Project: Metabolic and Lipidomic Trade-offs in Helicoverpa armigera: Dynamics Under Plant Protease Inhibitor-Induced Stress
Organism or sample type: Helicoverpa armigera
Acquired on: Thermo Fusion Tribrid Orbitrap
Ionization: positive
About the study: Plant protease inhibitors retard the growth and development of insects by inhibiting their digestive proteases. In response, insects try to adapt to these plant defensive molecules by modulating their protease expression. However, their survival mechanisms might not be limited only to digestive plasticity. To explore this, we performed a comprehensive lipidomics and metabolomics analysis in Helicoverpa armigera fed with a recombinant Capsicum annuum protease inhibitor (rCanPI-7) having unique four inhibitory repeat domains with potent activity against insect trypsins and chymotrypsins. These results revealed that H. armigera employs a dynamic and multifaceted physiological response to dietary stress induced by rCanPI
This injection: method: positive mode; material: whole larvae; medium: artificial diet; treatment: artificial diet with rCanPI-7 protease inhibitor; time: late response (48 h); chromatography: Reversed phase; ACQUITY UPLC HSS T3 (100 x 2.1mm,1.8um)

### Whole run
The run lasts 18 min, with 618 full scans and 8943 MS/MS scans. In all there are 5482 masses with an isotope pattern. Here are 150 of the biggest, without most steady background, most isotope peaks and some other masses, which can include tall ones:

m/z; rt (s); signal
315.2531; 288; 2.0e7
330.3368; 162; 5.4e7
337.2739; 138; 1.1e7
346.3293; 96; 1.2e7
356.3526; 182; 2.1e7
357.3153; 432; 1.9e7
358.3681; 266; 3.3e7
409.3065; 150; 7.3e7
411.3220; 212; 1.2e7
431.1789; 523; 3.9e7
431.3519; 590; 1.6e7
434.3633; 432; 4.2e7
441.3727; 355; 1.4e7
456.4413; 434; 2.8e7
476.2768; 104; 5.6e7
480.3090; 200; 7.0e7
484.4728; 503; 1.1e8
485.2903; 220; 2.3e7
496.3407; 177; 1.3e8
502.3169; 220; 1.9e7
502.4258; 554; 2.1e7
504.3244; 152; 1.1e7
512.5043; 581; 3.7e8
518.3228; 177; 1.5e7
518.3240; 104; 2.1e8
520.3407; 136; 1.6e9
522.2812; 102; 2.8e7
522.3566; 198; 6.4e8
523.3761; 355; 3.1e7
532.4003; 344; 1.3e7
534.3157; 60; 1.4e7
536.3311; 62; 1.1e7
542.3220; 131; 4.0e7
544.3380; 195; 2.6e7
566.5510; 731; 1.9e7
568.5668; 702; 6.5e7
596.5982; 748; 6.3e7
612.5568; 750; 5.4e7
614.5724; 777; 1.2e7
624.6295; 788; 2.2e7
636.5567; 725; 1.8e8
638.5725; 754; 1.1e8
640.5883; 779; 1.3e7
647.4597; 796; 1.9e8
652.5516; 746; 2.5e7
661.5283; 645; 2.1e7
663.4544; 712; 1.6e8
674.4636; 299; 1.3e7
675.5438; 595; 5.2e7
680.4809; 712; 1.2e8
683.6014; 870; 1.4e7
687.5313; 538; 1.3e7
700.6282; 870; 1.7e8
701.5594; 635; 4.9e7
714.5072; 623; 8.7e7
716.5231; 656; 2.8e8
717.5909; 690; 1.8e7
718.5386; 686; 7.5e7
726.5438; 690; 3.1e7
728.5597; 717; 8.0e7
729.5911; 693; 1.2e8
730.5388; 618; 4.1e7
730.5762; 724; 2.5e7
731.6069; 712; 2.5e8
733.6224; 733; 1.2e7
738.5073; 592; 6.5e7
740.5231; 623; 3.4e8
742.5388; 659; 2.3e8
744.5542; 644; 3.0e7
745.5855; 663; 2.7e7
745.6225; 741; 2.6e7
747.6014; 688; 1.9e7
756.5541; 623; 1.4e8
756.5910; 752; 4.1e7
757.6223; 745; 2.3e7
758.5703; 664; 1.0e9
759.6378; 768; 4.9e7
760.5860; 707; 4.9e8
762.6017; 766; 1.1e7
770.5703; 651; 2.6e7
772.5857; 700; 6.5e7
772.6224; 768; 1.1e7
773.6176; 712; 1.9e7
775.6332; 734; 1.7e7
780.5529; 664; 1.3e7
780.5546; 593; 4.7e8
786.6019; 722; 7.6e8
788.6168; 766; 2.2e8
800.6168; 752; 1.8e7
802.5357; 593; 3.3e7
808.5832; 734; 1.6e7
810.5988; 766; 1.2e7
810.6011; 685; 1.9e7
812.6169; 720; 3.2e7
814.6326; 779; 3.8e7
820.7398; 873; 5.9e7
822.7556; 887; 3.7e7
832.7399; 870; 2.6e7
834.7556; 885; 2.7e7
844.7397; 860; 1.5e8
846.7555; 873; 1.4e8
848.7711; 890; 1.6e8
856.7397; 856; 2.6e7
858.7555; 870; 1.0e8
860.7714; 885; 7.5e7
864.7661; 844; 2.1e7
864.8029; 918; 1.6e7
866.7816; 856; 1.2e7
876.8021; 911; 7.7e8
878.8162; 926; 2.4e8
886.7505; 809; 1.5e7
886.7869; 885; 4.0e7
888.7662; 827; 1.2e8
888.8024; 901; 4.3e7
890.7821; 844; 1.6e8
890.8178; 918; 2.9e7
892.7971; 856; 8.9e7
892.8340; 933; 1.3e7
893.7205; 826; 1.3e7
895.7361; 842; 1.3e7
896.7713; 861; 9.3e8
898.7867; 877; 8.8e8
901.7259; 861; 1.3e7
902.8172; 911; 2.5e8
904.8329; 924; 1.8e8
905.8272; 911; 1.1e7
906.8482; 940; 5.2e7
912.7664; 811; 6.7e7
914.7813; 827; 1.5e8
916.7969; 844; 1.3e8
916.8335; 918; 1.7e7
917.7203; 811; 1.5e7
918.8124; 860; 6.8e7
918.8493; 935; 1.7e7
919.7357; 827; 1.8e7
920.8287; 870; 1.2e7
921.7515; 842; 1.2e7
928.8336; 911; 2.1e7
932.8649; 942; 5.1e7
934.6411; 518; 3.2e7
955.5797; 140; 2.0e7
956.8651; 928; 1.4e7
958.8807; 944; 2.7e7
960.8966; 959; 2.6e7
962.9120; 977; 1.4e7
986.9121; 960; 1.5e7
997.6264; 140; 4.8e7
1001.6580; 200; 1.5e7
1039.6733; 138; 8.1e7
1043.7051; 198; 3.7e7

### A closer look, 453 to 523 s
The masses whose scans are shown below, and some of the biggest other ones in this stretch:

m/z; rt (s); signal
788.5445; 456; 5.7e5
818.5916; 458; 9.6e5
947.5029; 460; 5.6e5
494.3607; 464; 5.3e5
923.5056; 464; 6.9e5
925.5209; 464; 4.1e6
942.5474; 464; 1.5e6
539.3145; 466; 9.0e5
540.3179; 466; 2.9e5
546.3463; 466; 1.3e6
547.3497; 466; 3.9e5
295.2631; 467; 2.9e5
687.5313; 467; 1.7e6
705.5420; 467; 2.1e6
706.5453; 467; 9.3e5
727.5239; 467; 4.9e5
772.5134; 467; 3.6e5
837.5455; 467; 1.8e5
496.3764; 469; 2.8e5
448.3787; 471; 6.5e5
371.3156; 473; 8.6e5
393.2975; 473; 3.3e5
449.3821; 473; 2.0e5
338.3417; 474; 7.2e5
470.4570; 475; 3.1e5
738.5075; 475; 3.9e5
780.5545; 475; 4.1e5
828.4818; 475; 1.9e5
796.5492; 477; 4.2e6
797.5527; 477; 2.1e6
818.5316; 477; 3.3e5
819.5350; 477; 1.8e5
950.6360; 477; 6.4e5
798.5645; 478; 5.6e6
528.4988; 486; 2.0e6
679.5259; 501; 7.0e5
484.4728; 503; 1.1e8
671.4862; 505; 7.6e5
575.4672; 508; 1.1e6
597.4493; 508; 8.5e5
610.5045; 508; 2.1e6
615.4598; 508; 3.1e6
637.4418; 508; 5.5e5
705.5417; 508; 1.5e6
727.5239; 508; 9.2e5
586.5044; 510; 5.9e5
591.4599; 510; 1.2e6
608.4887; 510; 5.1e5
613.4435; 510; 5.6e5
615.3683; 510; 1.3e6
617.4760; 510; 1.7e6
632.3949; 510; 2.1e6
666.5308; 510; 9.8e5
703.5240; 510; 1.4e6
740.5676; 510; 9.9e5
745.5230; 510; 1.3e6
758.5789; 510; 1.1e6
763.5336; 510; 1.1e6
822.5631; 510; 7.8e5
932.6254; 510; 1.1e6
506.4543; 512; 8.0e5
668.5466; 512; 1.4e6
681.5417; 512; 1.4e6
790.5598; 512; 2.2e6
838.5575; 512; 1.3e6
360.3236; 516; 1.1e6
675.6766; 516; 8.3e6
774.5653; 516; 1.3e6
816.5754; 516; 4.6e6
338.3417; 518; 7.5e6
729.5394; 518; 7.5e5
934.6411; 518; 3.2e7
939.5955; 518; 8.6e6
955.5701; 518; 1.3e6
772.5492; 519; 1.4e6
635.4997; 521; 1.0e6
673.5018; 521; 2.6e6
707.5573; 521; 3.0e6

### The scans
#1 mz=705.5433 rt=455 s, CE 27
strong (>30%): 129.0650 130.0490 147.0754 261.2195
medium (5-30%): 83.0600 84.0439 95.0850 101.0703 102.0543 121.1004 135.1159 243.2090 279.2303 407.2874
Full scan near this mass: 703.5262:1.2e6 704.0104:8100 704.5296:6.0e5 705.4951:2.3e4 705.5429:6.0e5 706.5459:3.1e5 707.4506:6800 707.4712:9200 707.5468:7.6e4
Low-mass fragments fit 147.0754 C5H11N2O3+, 135.1159 C10H15+, 130.0490 C5H8NO3+, 129.0650 C5H9N2O2+, 121.1004 C9H13+, 102.0543 C4H8NO2+, 101.0703 C4H9N2O+, 95.0850 C7H11+, 84.0439 C4H6NO+, 83.0600 C4H7N2+. Often a marker: 84.0439 (glutamate or glutamine fragment); isomers are possible.

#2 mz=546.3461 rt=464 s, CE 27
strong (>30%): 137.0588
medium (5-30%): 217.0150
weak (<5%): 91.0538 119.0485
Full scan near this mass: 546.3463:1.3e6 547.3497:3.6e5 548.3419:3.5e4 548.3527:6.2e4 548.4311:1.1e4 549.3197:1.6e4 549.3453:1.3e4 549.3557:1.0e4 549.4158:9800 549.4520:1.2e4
Ion C28H52NO7S+, likely [M+NH4]+ of C28H48O7S; structure open.
Peak assignments:
  217.0150 C8H9O5S+
  137.0588 C8H9O2+

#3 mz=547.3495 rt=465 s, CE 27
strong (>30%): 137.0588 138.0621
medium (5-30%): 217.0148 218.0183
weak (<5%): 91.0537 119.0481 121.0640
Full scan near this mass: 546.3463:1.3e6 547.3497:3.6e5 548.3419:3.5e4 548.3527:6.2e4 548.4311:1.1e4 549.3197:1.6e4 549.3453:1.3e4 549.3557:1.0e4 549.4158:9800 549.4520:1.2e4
Ion C28H52NO7S+, likely [M+NH4]+ of C28H48O7S; structure open. What was isolated is the M+1 isotope of that ion.

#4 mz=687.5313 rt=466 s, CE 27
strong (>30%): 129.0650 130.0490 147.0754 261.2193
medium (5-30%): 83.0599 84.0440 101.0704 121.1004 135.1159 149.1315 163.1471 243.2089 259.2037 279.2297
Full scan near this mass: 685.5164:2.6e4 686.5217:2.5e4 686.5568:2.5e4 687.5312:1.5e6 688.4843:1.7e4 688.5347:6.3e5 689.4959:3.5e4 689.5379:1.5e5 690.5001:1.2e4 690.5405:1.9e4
Tentatively CCCCCC=CCC=CCCCCCCCC(=O)OC(C)CCCC=CCC=CCCCCCCCC(=O)NC(CCC(N)=O)C(=O)O or a related isomer (C41H70N2O6, [M+H]+). Class: Carboxylic acids and derivatives.
Peak assignments:
  279.2297 C18H31O2+
  261.2193 C18H29O+
  259.2037 C18H27O+
  243.2089 C18H27+
  163.1471 C12H19+
  149.1315 C11H17+
  147.0754 C5H11N2O3+
  135.1159 C10H15+
  130.0490 C5H8NO3+
  129.0650 C5H9N2O2+
  121.1004 C9H13+
  101.0704 C4H9N2O+
  84.0440 C4H6NO+
  83.0599 C4H7N2+
Chance of each structure for C41H70N2O6 [M+H]+:
  24% CCCCCC=CCC=CCCCCCCCC(=O)OC(C)CCCC=CCC=CCCCCCCCC(=O)NC(CCC(N)=O)C(=O)O
  4% CCCCCC=CCC=CCCCCCCCC(=O)OC(C=CCC=CCCCCC)CCCCCCC(=O)NC(CCC(N)=O)C(=O)O (in silico)
  72% not listed

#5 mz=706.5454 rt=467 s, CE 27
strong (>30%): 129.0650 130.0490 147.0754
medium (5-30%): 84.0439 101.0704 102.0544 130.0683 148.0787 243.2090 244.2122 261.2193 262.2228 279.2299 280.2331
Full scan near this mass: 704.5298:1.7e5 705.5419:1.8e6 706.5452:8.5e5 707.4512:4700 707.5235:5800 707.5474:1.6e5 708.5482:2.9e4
Low-mass fragments fit 147.0754 C5H11N2O3+, 130.0490 C5H8NO3+, 129.0650 C5H9N2O2+, 102.0544 C4H8NO2+, 101.0704 C4H9N2O+, 84.0439 C4H6NO+. Often a marker: 84.0439 (glutamate or glutamine fragment); isomers are possible.

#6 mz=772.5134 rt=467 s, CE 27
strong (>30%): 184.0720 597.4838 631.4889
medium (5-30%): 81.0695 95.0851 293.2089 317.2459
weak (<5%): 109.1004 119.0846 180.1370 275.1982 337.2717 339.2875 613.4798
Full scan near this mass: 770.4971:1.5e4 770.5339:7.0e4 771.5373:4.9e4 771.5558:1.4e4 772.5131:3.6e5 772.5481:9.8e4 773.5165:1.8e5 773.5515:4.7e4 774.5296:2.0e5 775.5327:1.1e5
Tentative composition C41H75NO10P+.
Peak assignments:
  631.4889 C39H67O6+
  613.4798 C39H65O5+
  339.2875 C21H39O3+
  337.2717 C21H37O3+
  317.2459 C21H33O2+
  293.2089 C18H29O3+
  275.1982 C18H27O2+
  184.0720 C5H15NO4P+
  180.1370 C11H18NO+
  119.0846 C9H11+
  109.1004 C8H13+
  95.0851 C7H11+
  81.0695 C6H9+

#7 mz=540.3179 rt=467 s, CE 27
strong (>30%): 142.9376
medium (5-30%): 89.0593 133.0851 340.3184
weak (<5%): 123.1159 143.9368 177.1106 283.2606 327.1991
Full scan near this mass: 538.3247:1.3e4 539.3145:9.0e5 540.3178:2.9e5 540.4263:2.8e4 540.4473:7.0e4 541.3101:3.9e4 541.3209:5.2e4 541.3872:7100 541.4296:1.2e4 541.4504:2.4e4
Low-mass fragments fit 133.0851 C6H13O3+, 89.0593 C4H9O2+.

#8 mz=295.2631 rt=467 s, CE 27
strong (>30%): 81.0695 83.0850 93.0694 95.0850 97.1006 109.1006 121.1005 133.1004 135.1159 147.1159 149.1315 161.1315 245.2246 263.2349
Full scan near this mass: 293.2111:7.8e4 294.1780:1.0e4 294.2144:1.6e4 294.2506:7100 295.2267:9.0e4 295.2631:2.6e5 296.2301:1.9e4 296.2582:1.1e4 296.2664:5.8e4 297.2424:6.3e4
Ion formula C19H35O2+; adduct and structure open. Class: Fatty Acyls.
Peak assignments:
  263.2349 C18H31O+ loss of CH4O
  245.2246 C18H29+
  161.1315 C12H17+
  149.1315 C11H17+
  147.1159 C11H15+
  135.1159 C10H15+
  133.1004 C10H13+
  121.1005 C9H13+
  109.1006 C8H13+
  97.1006 C7H13+
  95.0850 C7H11+
  93.0694 C7H9+
  83.0850 C6H11+
  81.0695 C6H9+

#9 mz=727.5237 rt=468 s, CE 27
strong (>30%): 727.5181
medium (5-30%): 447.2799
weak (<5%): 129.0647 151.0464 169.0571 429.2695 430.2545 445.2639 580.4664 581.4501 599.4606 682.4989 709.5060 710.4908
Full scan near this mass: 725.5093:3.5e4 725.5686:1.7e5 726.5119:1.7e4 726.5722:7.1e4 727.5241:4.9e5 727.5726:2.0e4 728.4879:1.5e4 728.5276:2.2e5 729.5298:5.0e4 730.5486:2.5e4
Tentative composition C41H72N2NaO7+.
Peak assignments:
  727.5181 C41H72N2NaO7+ (precursor)
  710.4908 C41H69NNaO7+ loss of NH3
  709.5060 C41H70N2NaO6+ loss of H2O
  682.4989 C40H69NNaO6+ loss of CH3NO
  447.2799 C23H40N2NaO5+
  445.2639 C23H38N2NaO5+
  429.2695 C23H38N2NaO4+
  169.0571 C5H10N2NaO3+
  151.0464 C5H8N2NaO2+
  129.0647 C5H9N2O2+

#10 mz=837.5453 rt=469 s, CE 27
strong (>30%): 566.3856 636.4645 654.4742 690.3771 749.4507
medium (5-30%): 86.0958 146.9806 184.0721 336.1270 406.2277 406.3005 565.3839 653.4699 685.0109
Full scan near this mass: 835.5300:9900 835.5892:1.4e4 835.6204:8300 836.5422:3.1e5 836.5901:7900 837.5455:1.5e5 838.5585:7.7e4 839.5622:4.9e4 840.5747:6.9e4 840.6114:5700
A weak lead: PC 36:4;O2, C44H80NO10P, [M+Na]+. What was isolated is the M+1 isotope of that ion.

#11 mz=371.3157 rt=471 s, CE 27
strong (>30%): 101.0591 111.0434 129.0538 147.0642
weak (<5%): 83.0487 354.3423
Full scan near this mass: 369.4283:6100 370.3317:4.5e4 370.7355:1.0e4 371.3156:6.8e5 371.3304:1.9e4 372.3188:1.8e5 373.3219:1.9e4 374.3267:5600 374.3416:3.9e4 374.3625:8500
Putatively Di(2-ethylhexyl) adipate (C22H42O4, [M+H]+): CCCCC(CC)COC(=O)CCCCC(=O)OCC(CC)CCCC. Class: Lipids and lipid-like molecules > Fatty Acyls.
Peak assignments:
  147.0642 C6H11O4+
  129.0538 C6H9O3+
  111.0434 C6H7O2+
  101.0591 C5H9O2+
  83.0487 C5H7O+

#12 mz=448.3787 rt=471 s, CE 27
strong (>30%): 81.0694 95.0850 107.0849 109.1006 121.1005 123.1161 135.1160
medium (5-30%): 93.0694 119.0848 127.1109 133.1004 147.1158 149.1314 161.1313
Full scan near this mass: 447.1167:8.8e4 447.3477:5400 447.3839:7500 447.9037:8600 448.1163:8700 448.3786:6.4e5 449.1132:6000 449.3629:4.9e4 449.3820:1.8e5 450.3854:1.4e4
Ion C28H50NO3+, likely [M+NH4]+ of C28H46O3; structure open.
Peak assignments:
  161.1313 C12H17+
  149.1314 C11H17+
  147.1158 C11H15+
  135.1160 C10H15+
  133.1004 C10H13+
  127.1109 C8H15O+
  123.1161 C9H15+
  121.1005 C9H13+
  119.0848 C9H11+
  109.1006 C8H13+
  107.0849 C8H11+
  95.0850 C7H11+
  93.0694 C7H9+
  81.0694 C6H9+

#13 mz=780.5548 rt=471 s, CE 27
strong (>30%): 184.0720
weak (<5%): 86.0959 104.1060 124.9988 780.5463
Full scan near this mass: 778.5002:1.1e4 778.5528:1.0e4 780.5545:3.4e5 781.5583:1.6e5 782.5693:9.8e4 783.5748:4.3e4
Ion C44H79NO8P+, likely [M+H]+ of C44H78NO8P; structure open. Class: Glycerophospholipids.
Peak assignments:
  780.5463 C44H79NO8P+ (precursor)
  184.0720 C5H15NO4P+
  86.0959 C5H12N+

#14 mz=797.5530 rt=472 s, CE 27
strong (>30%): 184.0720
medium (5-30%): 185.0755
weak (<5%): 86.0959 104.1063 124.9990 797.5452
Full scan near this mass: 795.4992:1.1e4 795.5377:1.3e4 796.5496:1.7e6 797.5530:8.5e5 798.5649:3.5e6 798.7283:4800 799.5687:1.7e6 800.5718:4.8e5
Probably PC 36:5;O, C44H78NO9P, as [M+H]+. What was isolated is the M+1 isotope of that ion.

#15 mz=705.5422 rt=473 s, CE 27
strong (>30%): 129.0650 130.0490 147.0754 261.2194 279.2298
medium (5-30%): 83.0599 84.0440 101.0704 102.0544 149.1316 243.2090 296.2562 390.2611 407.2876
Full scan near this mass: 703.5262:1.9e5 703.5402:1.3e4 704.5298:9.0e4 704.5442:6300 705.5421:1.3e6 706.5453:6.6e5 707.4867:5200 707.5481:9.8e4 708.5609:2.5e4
Tentative composition C41H73N2O7+. Another ion of the same compound would help confirm this.
Peak assignments:
  407.2876 C23H39N2O4+
  390.2611 C23H36NO4+
  296.2562 C18H34NO2+
  279.2298 C18H31O2+
  261.2194 C18H29O+
  243.2090 C18H27+
  149.1316 C11H17+
  147.0754 C5H11N2O3+
  130.0490 C5H8NO3+
  129.0650 C5H9N2O2+
  102.0544 C4H8NO2+
  101.0704 C4H9N2O+
  84.0440 C4H6NO+
  83.0599 C4H7N2+

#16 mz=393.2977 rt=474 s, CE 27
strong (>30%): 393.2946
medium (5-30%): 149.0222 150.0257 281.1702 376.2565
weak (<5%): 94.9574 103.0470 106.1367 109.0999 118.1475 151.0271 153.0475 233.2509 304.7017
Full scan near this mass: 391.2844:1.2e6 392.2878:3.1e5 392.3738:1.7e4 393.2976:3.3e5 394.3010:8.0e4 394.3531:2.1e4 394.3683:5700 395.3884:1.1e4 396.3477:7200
Elutes with scan 11, and the two masses fit one molecule, C22H42O4, as [M+H]+ there and [M+Na]+ here. The ion is then C22H42NaO4+.

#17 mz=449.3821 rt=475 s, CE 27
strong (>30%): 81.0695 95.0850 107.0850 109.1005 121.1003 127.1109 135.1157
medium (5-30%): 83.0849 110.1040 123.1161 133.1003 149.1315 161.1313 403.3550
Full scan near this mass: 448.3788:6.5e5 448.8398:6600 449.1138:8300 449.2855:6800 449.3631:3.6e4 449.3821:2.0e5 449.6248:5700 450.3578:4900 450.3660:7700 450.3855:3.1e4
Ion C28H50NO3+, likely [M+NH4]+ of C28H46O3; structure open. What was isolated is the M+1 isotope of that ion.

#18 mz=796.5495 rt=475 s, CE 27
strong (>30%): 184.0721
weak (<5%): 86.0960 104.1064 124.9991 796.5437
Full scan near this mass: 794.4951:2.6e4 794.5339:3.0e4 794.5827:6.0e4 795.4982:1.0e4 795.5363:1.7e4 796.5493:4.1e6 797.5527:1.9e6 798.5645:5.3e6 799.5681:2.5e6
Ion C44H79NO9P+, likely [M+H]+ of C44H78NO9P; structure open. Class: Glycerophospholipids.
Peak assignments:
  796.5437 C44H79NO9P+ (precursor)
  184.0721 C5H15NO4P+

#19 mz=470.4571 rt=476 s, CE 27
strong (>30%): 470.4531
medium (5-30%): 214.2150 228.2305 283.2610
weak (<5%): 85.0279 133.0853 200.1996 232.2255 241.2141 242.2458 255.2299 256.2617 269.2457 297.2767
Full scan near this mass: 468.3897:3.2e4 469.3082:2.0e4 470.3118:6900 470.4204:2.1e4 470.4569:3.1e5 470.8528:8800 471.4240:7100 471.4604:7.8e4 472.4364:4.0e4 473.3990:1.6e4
A weak lead: Cer 29:0;O2, C29H59NO3, [M+H]+. This scan alone may not settle the call.
Peak assignments:
  470.4531 C29H60NO3+ (precursor)
  297.2767 C19H37O2+
  283.2610 C18H35O2+
  269.2457 C17H33O2+
  256.2617 C16H34NO+
  255.2299 C16H31O2+
  242.2458 C15H32NO+
  241.2141 C15H29O2+
  228.2305 C14H30NO+
  214.2150 C13H28NO+
  200.1996 C12H26NO+
  85.0279 C4H5O2+

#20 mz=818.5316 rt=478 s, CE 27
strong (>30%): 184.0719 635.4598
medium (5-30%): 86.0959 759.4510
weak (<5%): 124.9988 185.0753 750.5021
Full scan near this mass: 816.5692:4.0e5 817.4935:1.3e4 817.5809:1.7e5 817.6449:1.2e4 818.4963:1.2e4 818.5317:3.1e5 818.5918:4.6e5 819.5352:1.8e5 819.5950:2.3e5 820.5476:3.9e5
Elutes with scan 18, and together they fit one molecule, C44H78NO9P, as [M+H]+ there and [M+Na]+ here. That would make the ion C44H78NNaO9P+.
Peak assignments:
  759.4510 C41H69NaO9P+ loss of C3H9N
  86.0959 C5H12N+

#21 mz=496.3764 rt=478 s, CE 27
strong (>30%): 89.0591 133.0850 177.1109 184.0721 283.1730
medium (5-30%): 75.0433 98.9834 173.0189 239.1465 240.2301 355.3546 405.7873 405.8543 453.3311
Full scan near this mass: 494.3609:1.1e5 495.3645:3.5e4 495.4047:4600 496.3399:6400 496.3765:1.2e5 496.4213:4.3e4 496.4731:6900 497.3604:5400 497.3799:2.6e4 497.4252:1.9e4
Ion formula C25H55NO6P+; adduct and structure open. Class: Glycerophospholipids.
Peak assignments:
  453.3311 C23H50O6P+ loss of C2H5N
  355.3546 C23H47O2+
  240.2301 C15H30NO+
  184.0721 C5H15NO4P+
  98.9834 H4O4P+
  75.0433 C3H7O2+

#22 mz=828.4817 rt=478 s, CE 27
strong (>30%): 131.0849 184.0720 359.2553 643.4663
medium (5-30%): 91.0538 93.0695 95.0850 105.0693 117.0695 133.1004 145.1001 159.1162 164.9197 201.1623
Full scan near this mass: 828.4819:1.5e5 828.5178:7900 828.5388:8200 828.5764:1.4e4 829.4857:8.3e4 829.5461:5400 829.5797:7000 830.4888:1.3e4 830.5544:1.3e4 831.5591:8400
Level 3: PS 40:10 | C46H70NO10P | [M+H]+.
Peak assignments:
  359.2553 C23H35O3+
  201.1623 C15H21+
  159.1162 C12H15+
  145.1001 C11H13+
  133.1004 C10H13+
  131.0849 C10H11+
  117.0695 C9H9+
  105.0693 C8H9+
  95.0850 C7H11+
  93.0695 C7H9+
  91.0538 C7H7+

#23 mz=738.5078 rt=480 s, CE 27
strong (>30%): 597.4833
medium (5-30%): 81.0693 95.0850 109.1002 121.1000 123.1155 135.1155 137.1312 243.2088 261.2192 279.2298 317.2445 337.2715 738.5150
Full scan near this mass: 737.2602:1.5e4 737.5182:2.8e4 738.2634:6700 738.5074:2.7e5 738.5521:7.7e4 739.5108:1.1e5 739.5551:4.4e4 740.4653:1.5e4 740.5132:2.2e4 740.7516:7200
[M+H]+ of PE 36:5, C41H72NO8P (rule-based lipid annotation).
Peak assignments:
  597.4833 C39H65O4+
  337.2715 C21H37O3+
  317.2445 C21H33O2+
  279.2298 C18H31O2+
  261.2192 C18H29O+
  243.2088 C18H27+
  137.1312 C10H17+
  135.1155 C10H15+
  123.1155 C9H15+
  121.1000 C9H13+
  109.1002 C8H13+
  95.0850 C7H11+
  81.0693 C6H9+

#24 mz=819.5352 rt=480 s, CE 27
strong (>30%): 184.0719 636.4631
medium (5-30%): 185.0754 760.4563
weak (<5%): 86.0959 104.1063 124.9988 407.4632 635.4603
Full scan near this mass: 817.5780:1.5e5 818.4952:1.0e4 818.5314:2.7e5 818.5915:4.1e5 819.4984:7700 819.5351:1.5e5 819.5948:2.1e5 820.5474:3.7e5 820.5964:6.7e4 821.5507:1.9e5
Probably PC 38:8;O, C46H76NO9P, as [M+H]+. What was isolated is the M+1 isotope of that ion. The spectrum may be mixed.

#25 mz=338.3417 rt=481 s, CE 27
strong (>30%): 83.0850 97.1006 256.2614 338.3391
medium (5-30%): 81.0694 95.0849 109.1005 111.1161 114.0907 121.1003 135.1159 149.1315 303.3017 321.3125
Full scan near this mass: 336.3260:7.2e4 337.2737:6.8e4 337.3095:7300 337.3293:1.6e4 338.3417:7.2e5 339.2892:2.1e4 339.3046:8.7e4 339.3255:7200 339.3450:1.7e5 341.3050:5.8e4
Ion formula C22H44NO+; adduct and structure open. Possibly formed in the source.
Peak assignments:
  338.3391 C22H44NO+ (precursor)
  321.3125 C22H41O+ loss of NH3
  303.3017 C22H39+ loss of H2O + NH3
  256.2614 C16H34NO+ loss of C6H10
  149.1315 C11H17+
  135.1159 C10H15+
  121.1003 C9H13+
  114.0907 C6H12NO+
  111.1161 C8H15+
  109.1005 C8H13+
  97.1006 C7H13+
  95.0849 C7H11+
  83.0850 C6H11+
  81.0694 C6H9+

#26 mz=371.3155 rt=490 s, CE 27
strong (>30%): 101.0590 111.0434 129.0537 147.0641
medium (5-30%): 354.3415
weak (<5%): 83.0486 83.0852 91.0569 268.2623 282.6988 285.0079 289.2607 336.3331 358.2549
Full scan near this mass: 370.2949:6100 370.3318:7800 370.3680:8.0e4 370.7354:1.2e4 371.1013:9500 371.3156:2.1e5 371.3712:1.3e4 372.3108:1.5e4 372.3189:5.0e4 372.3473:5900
Level 3: C22H42O4 | [M+H]+ | Di(2-ethylhexyl) adipate or isomer | CCCCC(CC)COC(=O)CCCCC(=O)OCC(CC)CCCC. Compound class: Lipids and lipid-like molecules / Fatty Acyls.
Peak assignments:
  147.0641 C6H11O4+
  129.0537 C6H9O3+
  111.0434 C6H7O2+
  101.0590 C5H9O2+
  83.0486 C5H7O+

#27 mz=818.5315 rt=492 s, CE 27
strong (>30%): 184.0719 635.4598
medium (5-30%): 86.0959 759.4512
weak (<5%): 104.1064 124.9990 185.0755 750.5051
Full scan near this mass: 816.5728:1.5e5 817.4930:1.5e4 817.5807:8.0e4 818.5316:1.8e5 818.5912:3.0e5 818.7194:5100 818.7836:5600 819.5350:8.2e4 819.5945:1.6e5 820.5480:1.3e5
This mass peaks at the same time as that of scan 18, and the two masses fit one molecule, C44H78NO9P, as [M+H]+ there and [M+Na]+ here. That would make the ion C44H78NNaO9P+.
Peak assignments:
  759.4512 C41H69NaO9P+ loss of C3H9N
  86.0959 C5H12N+

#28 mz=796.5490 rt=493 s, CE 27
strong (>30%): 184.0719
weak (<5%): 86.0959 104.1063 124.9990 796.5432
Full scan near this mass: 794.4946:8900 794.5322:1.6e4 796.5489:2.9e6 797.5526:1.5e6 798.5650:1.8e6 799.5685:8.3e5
Ion C44H79NO9P+, likely [M+H]+ of C44H78NO9P; structure open. Class: Glycerophospholipids.
Peak assignments:
  796.5432 C44H79NO9P+ (precursor)
  184.0719 C5H15NO4P+

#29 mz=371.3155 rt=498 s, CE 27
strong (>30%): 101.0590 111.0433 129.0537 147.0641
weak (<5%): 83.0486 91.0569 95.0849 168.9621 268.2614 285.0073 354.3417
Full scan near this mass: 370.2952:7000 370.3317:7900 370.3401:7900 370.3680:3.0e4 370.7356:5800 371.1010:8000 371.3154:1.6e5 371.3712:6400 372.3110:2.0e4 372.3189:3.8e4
[M+H]+, C22H42O4, CCCCC(CC)COC(=O)CCCCC(=O)OCC(CC)CCCC, Di(2-ethylhexyl) adipate [level 2]. (Lipids and lipid-like molecules / Fatty Acyls).
Peak assignments:
  147.0641 C6H11O4+
  129.0537 C6H9O3+
  111.0433 C6H7O2+
  101.0590 C5H9O2+
  83.0486 C5H7O+

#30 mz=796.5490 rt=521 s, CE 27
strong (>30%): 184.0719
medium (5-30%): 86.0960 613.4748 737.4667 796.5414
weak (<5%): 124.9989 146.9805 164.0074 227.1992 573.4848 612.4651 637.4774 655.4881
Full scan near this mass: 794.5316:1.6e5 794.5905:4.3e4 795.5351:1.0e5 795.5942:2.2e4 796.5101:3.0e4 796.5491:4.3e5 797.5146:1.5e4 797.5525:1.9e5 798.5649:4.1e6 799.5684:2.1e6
Tentative composition C42H80NNaO9P+. Another ion of the same compound would help confirm this.
Peak assignments:
  796.5414 C42H80NNaO9P+ (precursor)
  737.4667 C39H71NaO9P+ loss of C3H9N
  86.0960 C5H12N+

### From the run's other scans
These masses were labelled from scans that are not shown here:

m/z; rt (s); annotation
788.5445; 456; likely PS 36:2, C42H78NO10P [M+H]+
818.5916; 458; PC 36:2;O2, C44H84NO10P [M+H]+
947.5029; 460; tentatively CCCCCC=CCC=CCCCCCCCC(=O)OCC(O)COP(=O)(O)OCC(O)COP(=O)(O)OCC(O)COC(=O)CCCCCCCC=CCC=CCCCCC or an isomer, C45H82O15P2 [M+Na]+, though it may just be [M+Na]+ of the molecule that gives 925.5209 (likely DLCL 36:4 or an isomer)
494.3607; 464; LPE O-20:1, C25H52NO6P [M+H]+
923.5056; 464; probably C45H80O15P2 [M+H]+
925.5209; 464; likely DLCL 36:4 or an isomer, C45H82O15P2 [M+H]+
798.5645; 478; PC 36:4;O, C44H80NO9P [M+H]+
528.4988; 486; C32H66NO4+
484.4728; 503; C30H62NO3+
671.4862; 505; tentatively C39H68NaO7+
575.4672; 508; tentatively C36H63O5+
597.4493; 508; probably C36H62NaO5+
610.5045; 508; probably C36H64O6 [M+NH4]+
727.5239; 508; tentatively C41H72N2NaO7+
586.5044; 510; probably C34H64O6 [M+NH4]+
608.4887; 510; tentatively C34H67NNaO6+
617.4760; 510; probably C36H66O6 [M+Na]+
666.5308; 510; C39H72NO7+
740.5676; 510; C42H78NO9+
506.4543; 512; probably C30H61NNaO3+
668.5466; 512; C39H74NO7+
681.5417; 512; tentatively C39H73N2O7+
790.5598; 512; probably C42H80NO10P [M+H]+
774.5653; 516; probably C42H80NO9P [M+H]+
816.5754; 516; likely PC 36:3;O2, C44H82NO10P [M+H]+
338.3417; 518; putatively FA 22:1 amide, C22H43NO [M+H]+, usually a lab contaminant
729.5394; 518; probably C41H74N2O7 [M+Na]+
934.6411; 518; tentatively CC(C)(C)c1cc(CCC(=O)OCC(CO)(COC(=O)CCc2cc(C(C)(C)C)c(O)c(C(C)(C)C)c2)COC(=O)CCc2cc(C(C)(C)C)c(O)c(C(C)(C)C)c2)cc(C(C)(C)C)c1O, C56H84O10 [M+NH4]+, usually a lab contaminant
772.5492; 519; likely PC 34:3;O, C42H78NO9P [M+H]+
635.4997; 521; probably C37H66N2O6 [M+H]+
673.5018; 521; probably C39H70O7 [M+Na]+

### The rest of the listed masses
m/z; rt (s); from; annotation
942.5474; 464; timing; probably [M+NH4]+ of the molecule that gives 925.5209 (likely DLCL 36:4 or an isomer)
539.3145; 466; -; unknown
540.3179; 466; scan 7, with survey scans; probably an isotope peak of 539.3145
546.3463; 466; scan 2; probably C28H48O7S [M+NH4]+
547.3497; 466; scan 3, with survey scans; probably an isotope peak of 546.3463
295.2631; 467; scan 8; C19H35O2+
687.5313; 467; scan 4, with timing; tentatively CCCCCC=CCC=CCCCCCCCC(=O)OC(C)CCCC=CCC=CCCCCCCCC(=O)NC(CCC(N)=O)C(=O)O or an isomer, C41H70N2O6 [M+H]+, though it may just be [M+H-H2O]+ of the molecule that gives 705.5420 (tentatively C41H72N2O7)
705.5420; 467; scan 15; tentatively C41H73N2O7+, which with 727.5239 fits [M+H]+ of C41H72N2O7
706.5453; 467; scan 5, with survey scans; probably an isotope peak of 705.5420
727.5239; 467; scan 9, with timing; probably [M+Na]+ of the molecule that gives 705.5420 (tentatively C41H72N2O7)
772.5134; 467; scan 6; tentatively C41H75NO10P+
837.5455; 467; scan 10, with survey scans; probably an isotope peak of 836.5421
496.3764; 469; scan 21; C25H55NO6P+
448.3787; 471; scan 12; probably C28H46O3 [M+NH4]+
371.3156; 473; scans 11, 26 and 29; putatively Di(2-ethylhexyl) adipate, C22H42O4 [M+H]+, usually a lab contaminant
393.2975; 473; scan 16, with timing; probably [M+Na]+ of the molecule that gives 371.3156 (putatively Di(2-ethylhexyl) adipate), usually a lab contaminant
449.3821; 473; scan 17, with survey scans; probably an isotope peak of 448.3787
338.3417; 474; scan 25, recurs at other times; C22H44NO+ (perhaps background, or a peak's tail)
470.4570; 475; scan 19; tentatively Cer 29:0;O2, C29H59NO3 [M+H]+
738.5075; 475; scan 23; PE 36:5, C41H72NO8P [M+H]+
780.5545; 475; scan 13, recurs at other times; probably C44H78NO8P [M+H]+ (perhaps background, or a peak's tail)
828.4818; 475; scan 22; PS 40:10, C46H70NO10P [M+H]+
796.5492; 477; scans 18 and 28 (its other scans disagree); probably C44H78NO9P [M+H]+
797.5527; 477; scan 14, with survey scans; probably an isotope peak of 796.5492
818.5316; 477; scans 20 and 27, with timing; probably [M+Na]+ of the molecule that gives 796.5492 (C44H78NO9P)
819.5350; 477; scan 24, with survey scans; probably an isotope peak of 818.5316
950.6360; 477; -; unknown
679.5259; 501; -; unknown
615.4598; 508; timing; probably [M+Na]+ of the molecule that gives 610.5045 (C36H64O6)
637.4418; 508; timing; probably [M+2Na-H]+ of the molecule that gives 610.5045 (C36H64O6)
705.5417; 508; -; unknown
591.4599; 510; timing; probably [M+Na]+ of the molecule that gives 586.5044 (C34H64O6)
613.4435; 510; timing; probably [M+2Na-H]+ of the molecule that gives 586.5044 (C34H64O6)
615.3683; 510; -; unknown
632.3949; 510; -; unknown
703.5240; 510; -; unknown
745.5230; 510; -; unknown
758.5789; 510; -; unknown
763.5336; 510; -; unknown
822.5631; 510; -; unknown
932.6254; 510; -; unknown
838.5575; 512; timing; probably [M+Na]+ of the molecule that gives 816.5754 (likely PC 36:3;O2)
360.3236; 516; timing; probably [M+Na]+ of the molecule that gives 338.3417 (putatively FA 22:1 amide), usually a lab contaminant
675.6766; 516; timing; probably [2M+H]+ of the molecule that gives 338.3417 (putatively FA 22:1 amide), usually a lab contaminant
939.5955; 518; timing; probably [M+Na]+ of the molecule that gives 934.6411 (C56H84O10), usually a lab contaminant
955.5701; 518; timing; probably [M+K]+ of the molecule that gives 934.6411 (C56H84O10), usually a lab contaminant
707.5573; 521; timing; probably [M+H]+ of the molecule that gives 729.5394 (C41H74N2O7)

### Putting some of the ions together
- At 464 s, 2 masses probably come from one molecule, likely DLCL 36:4 or an isomer (C45H82O15P2): 925.5209 [M+H]+ and 942.5474 [M+NH4]+.
- At 467 s, 2 masses probably come from one molecule, C41H72N2O7: 705.5420 [M+H]+ and 727.5239 [M+Na]+.
- At 473 s, 2 masses probably come from one molecule, putatively Di(2-ethylhexyl) adipate (C22H42O4), usually a lab contaminant: 371.3156 [M+H]+ and 393.2975 [M+Na]+.
- At 477 s, 2 masses probably come from one molecule, C44H78NO9P: 796.5492 [M+H]+ and 818.5316 [M+Na]+.
- At 508 s, 3 masses probably come from one molecule, C36H64O6: 610.5045 [M+NH4]+, 615.4598 [M+Na]+ and 637.4418 [M+2Na-H]+.
- At 510 s, 3 masses probably come from one molecule, C34H64O6: 586.5044 [M+NH4]+, 591.4599 [M+Na]+ and 613.4435 [M+2Na-H]+.
- At 516 s, 2 masses probably come from one molecule, likely PC 36:3;O2 (C44H82NO10P): 816.5754 [M+H]+ and 838.5575 [M+Na]+.
- At 518 s, 3 masses probably come from one molecule, putatively FA 22:1 amide (C22H43NO), usually a lab contaminant: 338.3417 [M+H]+, 360.3236 [M+Na]+ and 675.6766 [2M+H]+.
- At 518 s, 3 masses probably come from one molecule, tentatively CC(C)(C)c1cc(CCC(=O)OCC(CO)(COC(=O)CCc2cc(C(C)(C)C)c(O)c(C(C)(C)C)c2)COC(=O)CCc2cc(C(C)(C)C)c(O)c(C(C)(C)C)c2)cc(C(C)(C)C)c1O (C56H84O10), usually a lab contaminant: 934.6411 [M+NH4]+, 939.5955 [M+Na]+ and 955.5701 [M+K]+.
- At 518 s, 2 masses probably come from one molecule, C41H74N2O7: 729.5394 [M+Na]+ and 707.5573 [M+H]+.